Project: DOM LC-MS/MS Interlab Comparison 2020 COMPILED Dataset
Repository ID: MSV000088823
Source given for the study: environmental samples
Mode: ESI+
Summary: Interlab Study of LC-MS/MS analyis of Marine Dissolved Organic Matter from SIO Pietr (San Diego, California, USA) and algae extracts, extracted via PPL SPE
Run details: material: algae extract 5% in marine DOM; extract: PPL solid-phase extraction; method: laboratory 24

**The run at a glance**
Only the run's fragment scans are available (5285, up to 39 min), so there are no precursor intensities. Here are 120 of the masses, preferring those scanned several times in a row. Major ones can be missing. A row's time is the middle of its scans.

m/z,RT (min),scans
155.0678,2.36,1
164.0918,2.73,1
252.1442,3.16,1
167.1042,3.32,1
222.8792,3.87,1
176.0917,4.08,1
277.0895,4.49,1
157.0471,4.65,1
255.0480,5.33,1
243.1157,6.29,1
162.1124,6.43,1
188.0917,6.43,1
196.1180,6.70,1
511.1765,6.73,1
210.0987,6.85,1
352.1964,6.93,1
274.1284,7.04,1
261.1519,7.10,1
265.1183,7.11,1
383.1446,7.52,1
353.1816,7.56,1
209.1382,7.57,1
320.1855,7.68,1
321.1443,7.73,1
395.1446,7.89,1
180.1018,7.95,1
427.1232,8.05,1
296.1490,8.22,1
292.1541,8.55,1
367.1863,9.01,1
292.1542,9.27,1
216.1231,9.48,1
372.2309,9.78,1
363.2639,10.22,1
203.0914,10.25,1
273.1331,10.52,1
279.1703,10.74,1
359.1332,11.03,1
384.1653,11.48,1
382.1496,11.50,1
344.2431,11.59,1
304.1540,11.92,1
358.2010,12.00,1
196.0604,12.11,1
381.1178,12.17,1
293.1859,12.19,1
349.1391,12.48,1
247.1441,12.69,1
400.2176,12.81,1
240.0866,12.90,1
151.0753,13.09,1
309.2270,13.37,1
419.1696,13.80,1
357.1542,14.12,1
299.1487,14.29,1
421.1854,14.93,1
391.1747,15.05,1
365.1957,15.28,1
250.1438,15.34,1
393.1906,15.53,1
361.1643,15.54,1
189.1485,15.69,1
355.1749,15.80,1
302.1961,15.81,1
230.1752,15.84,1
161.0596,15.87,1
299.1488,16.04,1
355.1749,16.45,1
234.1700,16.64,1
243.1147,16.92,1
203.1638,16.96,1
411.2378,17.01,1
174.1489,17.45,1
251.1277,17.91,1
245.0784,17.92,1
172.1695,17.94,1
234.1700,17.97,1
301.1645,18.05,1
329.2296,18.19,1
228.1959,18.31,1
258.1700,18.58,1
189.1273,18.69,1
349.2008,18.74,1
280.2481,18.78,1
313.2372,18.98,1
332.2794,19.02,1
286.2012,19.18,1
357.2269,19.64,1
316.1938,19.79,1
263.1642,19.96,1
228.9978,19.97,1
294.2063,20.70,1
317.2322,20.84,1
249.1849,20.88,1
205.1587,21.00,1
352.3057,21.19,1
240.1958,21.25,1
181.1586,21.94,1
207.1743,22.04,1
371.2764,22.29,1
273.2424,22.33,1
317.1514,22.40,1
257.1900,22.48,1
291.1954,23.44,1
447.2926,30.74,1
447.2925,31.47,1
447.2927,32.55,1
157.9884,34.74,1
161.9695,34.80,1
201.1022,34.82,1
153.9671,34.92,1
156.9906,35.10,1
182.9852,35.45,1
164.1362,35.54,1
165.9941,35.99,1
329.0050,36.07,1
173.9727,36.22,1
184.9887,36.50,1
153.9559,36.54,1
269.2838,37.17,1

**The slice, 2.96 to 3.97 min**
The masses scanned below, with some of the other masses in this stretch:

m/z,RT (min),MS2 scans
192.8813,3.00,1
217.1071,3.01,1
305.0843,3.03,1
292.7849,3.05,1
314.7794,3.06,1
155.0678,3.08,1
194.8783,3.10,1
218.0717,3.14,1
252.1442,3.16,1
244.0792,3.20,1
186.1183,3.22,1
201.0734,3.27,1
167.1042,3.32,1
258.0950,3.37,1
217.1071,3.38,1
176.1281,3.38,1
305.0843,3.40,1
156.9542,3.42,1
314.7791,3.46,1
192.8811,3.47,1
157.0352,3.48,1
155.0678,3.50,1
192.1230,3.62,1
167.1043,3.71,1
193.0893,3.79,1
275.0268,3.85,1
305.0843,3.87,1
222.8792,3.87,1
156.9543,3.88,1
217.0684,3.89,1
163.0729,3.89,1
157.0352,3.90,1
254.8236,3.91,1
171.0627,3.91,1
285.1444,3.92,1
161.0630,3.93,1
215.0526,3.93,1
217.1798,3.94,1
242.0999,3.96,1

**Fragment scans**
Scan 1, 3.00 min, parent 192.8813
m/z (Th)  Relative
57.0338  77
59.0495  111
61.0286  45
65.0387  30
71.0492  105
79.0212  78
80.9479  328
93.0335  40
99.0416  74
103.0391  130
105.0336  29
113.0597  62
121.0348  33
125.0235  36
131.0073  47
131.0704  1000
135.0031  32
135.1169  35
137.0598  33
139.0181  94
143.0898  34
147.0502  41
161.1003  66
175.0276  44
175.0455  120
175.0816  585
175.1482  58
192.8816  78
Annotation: No annotation.

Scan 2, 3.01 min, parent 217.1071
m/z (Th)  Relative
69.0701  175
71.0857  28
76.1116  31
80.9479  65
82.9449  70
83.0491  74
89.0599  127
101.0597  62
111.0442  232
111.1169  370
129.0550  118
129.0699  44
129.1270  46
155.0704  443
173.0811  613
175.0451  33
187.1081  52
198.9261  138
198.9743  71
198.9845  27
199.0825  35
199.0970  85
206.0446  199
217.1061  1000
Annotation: Tentative composition C10H17O5+. (p = 0.82).
Assigned peaks:
- m/z 69.0701 C5H9+ (loss of C5H8O5)
- m/z 71.0857 C5H11+ (loss of C5H6O5)
- m/z 83.0491 C5H7O+ (loss of C5H10O4)
- m/z 89.0599 C4H9O2+ (loss of C6H8O3)
- m/z 101.0597 C5H9O2+ (loss of C5H8O3)
- m/z 111.0442 C6H7O2+ (loss of C4H10O3)
- m/z 111.1169 C8H15+ (loss of C2H2O5)
- m/z 129.0550 C6H9O3+ (loss of C4H8O2)
- m/z 129.1270 C8H17O+ (loss of C2O4)
- m/z 155.0704 C8H11O3+ (loss of C2H6O2)
- m/z 173.0811 C8H13O4+ (loss of C2H4O)
- m/z 199.0970 C10H15O4+ (loss of H2O)
- m/z 217.1061 precursor

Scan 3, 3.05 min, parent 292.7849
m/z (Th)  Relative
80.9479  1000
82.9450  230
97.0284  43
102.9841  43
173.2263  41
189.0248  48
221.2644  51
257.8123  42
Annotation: Likely inorganic or metal-containing ion. (p = 0.80)

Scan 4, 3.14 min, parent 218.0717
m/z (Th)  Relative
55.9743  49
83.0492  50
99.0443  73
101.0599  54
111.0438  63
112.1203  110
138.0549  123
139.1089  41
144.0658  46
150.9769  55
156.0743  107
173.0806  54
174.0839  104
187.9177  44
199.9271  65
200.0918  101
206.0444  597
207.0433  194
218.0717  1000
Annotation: By mass alone: 144.0658 C6H10NO3+.

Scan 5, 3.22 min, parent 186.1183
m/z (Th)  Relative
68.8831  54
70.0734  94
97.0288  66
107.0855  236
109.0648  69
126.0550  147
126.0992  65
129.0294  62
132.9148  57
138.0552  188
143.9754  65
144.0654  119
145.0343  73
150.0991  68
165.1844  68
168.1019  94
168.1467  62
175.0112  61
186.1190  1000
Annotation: Tentative composition C8H18NaO3+. The selected precursor is its M+1 isotope peak.

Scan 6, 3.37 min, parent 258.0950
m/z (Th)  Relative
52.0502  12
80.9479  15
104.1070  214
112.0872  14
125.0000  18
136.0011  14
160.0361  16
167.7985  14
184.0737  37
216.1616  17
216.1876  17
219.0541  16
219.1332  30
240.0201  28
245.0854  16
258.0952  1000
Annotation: Tentative composition C9H17NNaO6+. Another ion of the same compound would help confirm this. (p = 0.88).
Assigned peaks:
- m/z 104.1070 C5H14NO+ (loss of C4H3NaO5)
- m/z 258.0952 precursor

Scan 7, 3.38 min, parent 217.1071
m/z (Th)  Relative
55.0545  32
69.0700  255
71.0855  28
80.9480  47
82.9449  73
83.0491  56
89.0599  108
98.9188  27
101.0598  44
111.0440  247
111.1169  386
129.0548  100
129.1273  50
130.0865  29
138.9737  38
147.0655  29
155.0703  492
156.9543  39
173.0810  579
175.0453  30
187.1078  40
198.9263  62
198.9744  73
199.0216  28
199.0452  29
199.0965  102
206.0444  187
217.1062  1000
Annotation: Ion C10H17O5+, likely [M+H]+ of C10H16O5; structure open. (p = 0.82).
Assigned peaks:
- m/z 55.0545 C4H7+ (loss of C6H10O5)
- m/z 69.0700 C5H9+ (loss of C5H8O5)
- m/z 71.0855 C5H11+ (loss of C5H6O5)
- m/z 83.0491 C5H7O+ (loss of C5H10O4)
- m/z 89.0599 C4H9O2+ (loss of C6H8O3)
- m/z 101.0598 C5H9O2+ (loss of C5H8O3)
- m/z 111.0440 C6H7O2+ (loss of C4H10O3)
- m/z 111.1169 C8H15+ (loss of C2H2O5)
- m/z 129.0548 C6H9O3+ (loss of C4H8O2)
- m/z 129.1273 C8H17O+ (loss of C2O4)
- m/z 147.0655 C6H11O4+ (loss of C4H6O)
- m/z 155.0703 C8H11O3+ (loss of C2H6O2)
- m/z 173.0810 C8H13O4+ (loss of C2H4O)
- m/z 199.0965 C10H15O4+ (loss of H2O)
- m/z 217.1062 precursor
Possible structures (probability):
- 0.32 Lactone G (AA-DEG), O=C1CCCCC(=O)OCCOCCO1 as [M+H]+
- 0.08 bis(2-hydroxyethyl) hexanedioate, O=C(CCCCC(=O)OCCO)OCCO as [M+H-H2O]+
- 0.60 other

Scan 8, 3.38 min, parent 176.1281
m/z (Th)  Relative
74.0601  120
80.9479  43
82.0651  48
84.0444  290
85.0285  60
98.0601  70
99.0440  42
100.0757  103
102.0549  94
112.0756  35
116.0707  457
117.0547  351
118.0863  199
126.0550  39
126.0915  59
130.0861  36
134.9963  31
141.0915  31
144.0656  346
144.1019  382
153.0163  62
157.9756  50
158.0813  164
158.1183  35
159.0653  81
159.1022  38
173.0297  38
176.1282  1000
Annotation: Ion C8H18NO3+, likely [M+H]+ of C8H17NO3; structure open. (p = 0.87).
Assigned peaks:
- m/z 74.0601 C3H8NO+ (loss of C5H10O2)
- m/z 82.0651 C5H8N+
- m/z 84.0444 C4H6NO+
- m/z 85.0285 C4H5O2+
- m/z 98.0601 C5H8NO+
- m/z 99.0440 C5H7O2+
- m/z 100.0757 C5H10NO+ (loss of C3H8O2)
- m/z 102.0549 C4H8NO2+ (loss of C4H10O)
- m/z 112.0756 C6H10NO+
- m/z 116.0707 C5H10NO2+ (loss of C3H8O)
- m/z 117.0547 C5H9O3+ (loss of C3H9N)
- m/z 118.0863 C5H12NO2+ (loss of C3H6O)
- m/z 126.0915 C7H12NO+
- m/z 130.0861 C6H12NO2+ (loss of C2H6O)
- m/z 141.0915 C8H13O2+ (loss of H2O + NH3)
- m/z 144.1019 C7H14NO2+ (loss of CH4O)
- m/z 158.1183 C8H16NO2+ (loss of H2O)
- m/z 159.1022 C8H15O3+ (loss of NH3)
- m/z 176.1282 precursor

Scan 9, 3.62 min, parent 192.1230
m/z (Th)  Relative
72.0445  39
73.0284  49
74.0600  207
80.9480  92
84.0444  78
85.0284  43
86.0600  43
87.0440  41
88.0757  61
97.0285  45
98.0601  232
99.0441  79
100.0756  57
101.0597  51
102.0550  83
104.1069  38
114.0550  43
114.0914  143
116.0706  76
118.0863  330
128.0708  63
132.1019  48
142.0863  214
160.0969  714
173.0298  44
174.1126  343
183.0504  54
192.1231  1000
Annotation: Ion C8H18NO4+, likely [M+H]+ of C8H17NO4; structure open. (p = 0.93).
Assigned peaks:
- m/z 72.0445 C3H6NO+ (loss of C5H12O3)
- m/z 73.0284 C3H5O2+ (loss of C5H13NO2)
- m/z 74.0600 C3H8NO+ (loss of C5H10O3)
- m/z 84.0444 C4H6NO+
- m/z 85.0284 C4H5O2+
- m/z 86.0600 C4H8NO+ (loss of C4H10O3)
- m/z 87.0440 C4H7O2+ (loss of C4H11NO2)
- m/z 88.0757 C4H10NO+ (loss of C4H8O3)
- m/z 97.0285 C5H5O2+
- m/z 98.0601 C5H8NO+
- m/z 99.0441 C5H7O2+
- m/z 100.0756 C5H10NO+ (loss of C3H8O3)
- m/z 101.0597 C5H9O2+ (loss of C3H9NO2)
- m/z 102.0550 C4H8NO2+ (loss of C4H10O2)
- m/z 104.1069 C5H14NO+ (loss of C3H4O3)
- m/z 114.0550 C5H8NO2+
- m/z 114.0914 C6H12NO+ (loss of C2H6O3)
- m/z 116.0706 C5H10NO2+ (loss of C3H8O2)
- m/z 118.0863 C5H12NO2+ (loss of C3H6O2)
- m/z 128.0708 C6H10NO2+
- m/z 132.1019 C6H14NO2+ (loss of C2H4O2)
- m/z 142.0863 C7H12NO2+
- m/z 160.0969 C7H14NO3+ (loss of CH4O)
- m/z 174.1126 C8H16NO3+ (loss of H2O)
- m/z 192.1231 precursor

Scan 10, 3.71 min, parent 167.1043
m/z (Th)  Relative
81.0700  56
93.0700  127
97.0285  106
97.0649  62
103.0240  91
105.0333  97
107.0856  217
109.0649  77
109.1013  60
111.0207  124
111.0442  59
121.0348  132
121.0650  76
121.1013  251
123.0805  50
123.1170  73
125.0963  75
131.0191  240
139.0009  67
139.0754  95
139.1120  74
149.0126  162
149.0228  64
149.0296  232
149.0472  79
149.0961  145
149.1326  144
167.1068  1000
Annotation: Ion formula C10H15O2+; adduct and structure open. (p = 0.92).
Assigned peaks:
- m/z 81.0700 C6H9+ (loss of C4H6O2)
- m/z 93.0700 C7H9+ (loss of C3H6O2)
- m/z 97.0285 C5H5O2+ (loss of C5H10)
- m/z 97.0649 C6H9O+ (loss of C4H6O)
- m/z 105.0333 C7H5O+
- m/z 107.0856 C8H11+ (loss of C2H4O2)
- m/z 109.0649 C7H9O+ (loss of C3H6O)
- m/z 109.1013 C8H13+ (loss of C2H2O2)
- m/z 111.0442 C6H7O2+ (loss of C4H8)
- m/z 121.0650 C8H9O+ (loss of C2H6O)
- m/z 121.1013 C9H13+ (loss of CH2O2)
- m/z 123.0805 C8H11O+ (loss of C2H4O)
- m/z 123.1170 C9H15+ (loss of CO2)
- m/z 125.0963 C8H13O+ (loss of C2H2O)
- m/z 139.0754 C8H11O2+ (loss of C2H4)
- m/z 139.1120 C9H15O+ (loss of CO)
- m/z 149.0961 C10H13O+ (loss of H2O)
- m/z 167.1068 precursor

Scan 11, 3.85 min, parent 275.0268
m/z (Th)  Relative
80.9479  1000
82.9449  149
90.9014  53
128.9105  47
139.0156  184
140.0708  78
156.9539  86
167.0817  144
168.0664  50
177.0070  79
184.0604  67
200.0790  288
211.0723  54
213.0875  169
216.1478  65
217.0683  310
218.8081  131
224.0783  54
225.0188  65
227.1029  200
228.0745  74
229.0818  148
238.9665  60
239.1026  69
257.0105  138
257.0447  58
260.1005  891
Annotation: Unknown.

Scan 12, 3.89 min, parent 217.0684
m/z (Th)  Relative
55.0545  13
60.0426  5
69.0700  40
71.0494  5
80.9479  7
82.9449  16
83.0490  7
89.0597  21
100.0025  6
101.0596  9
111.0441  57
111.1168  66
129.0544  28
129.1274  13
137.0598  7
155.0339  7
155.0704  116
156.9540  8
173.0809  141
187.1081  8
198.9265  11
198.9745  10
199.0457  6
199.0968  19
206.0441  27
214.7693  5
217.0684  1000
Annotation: Tentative composition C7H14NaO6+. Another ion of the same compound would help confirm this.

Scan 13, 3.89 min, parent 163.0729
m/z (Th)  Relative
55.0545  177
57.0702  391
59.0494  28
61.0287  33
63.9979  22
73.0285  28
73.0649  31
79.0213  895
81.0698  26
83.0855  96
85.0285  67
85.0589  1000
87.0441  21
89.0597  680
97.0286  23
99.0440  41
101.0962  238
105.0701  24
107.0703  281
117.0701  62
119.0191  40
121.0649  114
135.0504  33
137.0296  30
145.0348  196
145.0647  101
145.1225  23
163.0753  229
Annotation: Ion C10H11O2+, likely [M+H]+ of C10H10O2; structure open. Much of the strong signal is not assigned to this ion.

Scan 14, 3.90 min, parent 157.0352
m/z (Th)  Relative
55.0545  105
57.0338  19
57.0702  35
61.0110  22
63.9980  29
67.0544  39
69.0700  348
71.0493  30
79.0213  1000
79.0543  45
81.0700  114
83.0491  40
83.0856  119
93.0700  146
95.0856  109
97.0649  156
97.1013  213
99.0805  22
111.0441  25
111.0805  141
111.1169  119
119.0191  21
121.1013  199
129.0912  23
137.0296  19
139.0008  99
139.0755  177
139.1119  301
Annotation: Tentative composition C4H13O2S2+. Much of the strong signal is not assigned to this ion.

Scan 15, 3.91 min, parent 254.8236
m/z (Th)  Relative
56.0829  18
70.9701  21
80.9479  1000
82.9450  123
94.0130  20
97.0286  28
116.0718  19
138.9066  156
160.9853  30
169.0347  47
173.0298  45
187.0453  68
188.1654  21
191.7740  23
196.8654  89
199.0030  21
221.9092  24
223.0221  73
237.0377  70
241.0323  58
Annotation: Reads as salt cluster ion (Cl4Na5+). (p = 0.97)

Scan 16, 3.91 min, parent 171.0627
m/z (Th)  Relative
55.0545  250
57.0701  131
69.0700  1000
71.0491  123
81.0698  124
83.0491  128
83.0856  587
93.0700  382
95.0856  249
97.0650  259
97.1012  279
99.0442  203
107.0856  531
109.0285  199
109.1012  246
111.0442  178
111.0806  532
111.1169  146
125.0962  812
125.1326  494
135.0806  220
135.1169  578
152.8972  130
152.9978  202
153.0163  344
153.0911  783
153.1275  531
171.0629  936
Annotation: Ion C6H12NaO4+, likely [M+Na]+ of C6H12O4; structure open.

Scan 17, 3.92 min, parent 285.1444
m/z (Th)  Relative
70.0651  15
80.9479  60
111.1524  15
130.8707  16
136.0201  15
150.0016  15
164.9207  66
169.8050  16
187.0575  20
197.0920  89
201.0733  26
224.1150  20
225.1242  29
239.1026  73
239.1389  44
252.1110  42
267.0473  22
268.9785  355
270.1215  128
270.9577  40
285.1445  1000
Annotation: Tentative composition C13H21N2O5+.

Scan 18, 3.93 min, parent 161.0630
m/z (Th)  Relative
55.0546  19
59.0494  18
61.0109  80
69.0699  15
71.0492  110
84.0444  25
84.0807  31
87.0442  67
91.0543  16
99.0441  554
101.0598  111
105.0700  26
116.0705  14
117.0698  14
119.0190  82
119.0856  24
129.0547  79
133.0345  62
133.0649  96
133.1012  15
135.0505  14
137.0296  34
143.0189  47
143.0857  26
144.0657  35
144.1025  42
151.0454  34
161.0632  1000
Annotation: Tentative composition C7H13O2S+. This spectrum alone may not be enough to confirm it. (p = 0.70).
Assigned peaks:
- m/z 61.0109 C2H5S+ (loss of C5H8O2)
- m/z 71.0492 C4H7O+ (loss of C3H6OS)
- m/z 87.0442 C4H7O2+ (loss of C3H6S)
- m/z 99.0441 C5H7O2+ (loss of C2H6S)
- m/z 101.0598 C5H9O2+ (loss of C2H4S)
- m/z 161.0632 precursor

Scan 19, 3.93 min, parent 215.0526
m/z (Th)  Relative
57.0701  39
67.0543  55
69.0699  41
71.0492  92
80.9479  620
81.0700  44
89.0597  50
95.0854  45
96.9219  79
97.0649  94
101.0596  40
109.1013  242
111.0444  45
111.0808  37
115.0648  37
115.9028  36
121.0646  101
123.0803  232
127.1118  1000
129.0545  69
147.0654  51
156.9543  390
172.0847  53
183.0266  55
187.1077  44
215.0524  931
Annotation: Tentative composition C7H12NaO6+.

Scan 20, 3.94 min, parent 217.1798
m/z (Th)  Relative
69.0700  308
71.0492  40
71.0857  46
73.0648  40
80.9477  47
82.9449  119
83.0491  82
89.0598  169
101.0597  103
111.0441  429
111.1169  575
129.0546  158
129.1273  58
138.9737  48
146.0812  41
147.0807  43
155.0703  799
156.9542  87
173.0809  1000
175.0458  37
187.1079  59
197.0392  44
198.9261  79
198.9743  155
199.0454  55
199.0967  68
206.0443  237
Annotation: Ion C12H25O3+, likely [M+H]+ of C12H24O3; structure open.

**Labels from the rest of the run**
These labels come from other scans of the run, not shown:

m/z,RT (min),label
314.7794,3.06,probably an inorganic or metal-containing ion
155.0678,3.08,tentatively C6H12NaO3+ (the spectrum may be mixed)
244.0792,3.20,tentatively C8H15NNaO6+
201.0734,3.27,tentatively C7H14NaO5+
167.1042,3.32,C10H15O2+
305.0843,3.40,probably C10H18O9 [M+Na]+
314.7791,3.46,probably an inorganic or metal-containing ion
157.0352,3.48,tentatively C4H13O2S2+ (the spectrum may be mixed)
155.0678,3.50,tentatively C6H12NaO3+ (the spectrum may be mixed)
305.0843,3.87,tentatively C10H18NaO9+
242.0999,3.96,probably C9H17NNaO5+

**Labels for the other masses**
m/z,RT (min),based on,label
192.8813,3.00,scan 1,unassigned
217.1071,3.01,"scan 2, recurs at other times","tentatively C10H17O5+ (perhaps background, or a peak's tail)"
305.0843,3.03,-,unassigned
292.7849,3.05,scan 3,probably an inorganic or metal-containing ion
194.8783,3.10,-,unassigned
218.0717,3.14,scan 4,unassigned
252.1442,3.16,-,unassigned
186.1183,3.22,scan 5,perhaps an isotope peak of C8H18NaO3+
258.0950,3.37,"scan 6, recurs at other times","tentatively C9H17NNaO6+ (perhaps background, or a peak's tail)"
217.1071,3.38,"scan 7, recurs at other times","probably C10H16O5 [M+H]+ (perhaps background, or a peak's tail)"
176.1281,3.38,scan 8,probably C8H17NO3 [M+H]+
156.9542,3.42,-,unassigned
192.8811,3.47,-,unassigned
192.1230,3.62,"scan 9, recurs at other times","probably C8H17NO4 [M+H]+ (perhaps background, or a peak's tail)"
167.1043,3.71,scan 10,C10H15O2+
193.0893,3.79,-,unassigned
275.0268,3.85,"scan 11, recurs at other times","unassigned (perhaps background, or a peak's tail)"
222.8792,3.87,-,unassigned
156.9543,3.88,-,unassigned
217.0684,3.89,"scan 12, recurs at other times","tentatively C7H14NaO6+ (perhaps background, or a peak's tail)"
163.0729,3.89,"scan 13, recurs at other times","probably C10H10O2 [M+H]+ (the spectrum may be mixed) (perhaps background, or a peak's tail)"
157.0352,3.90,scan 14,tentatively C4H13O2S2+ (the spectrum may be mixed)
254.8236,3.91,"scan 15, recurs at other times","probably a salt cluster ion (perhaps background, or a peak's tail)"
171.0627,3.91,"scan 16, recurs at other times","probably C6H12O4 [M+Na]+ (perhaps background, or a peak's tail)"
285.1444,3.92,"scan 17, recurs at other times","tentatively C13H21N2O5+ (perhaps background, or a peak's tail)"
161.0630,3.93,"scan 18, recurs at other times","tentatively C7H13O2S+ (perhaps background, or a peak's tail)"
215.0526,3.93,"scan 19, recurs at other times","tentatively C7H12NaO6+ (perhaps background, or a peak's tail)"
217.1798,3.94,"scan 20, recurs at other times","probably C12H24O3 [M+H]+ (perhaps background, or a peak's tail)"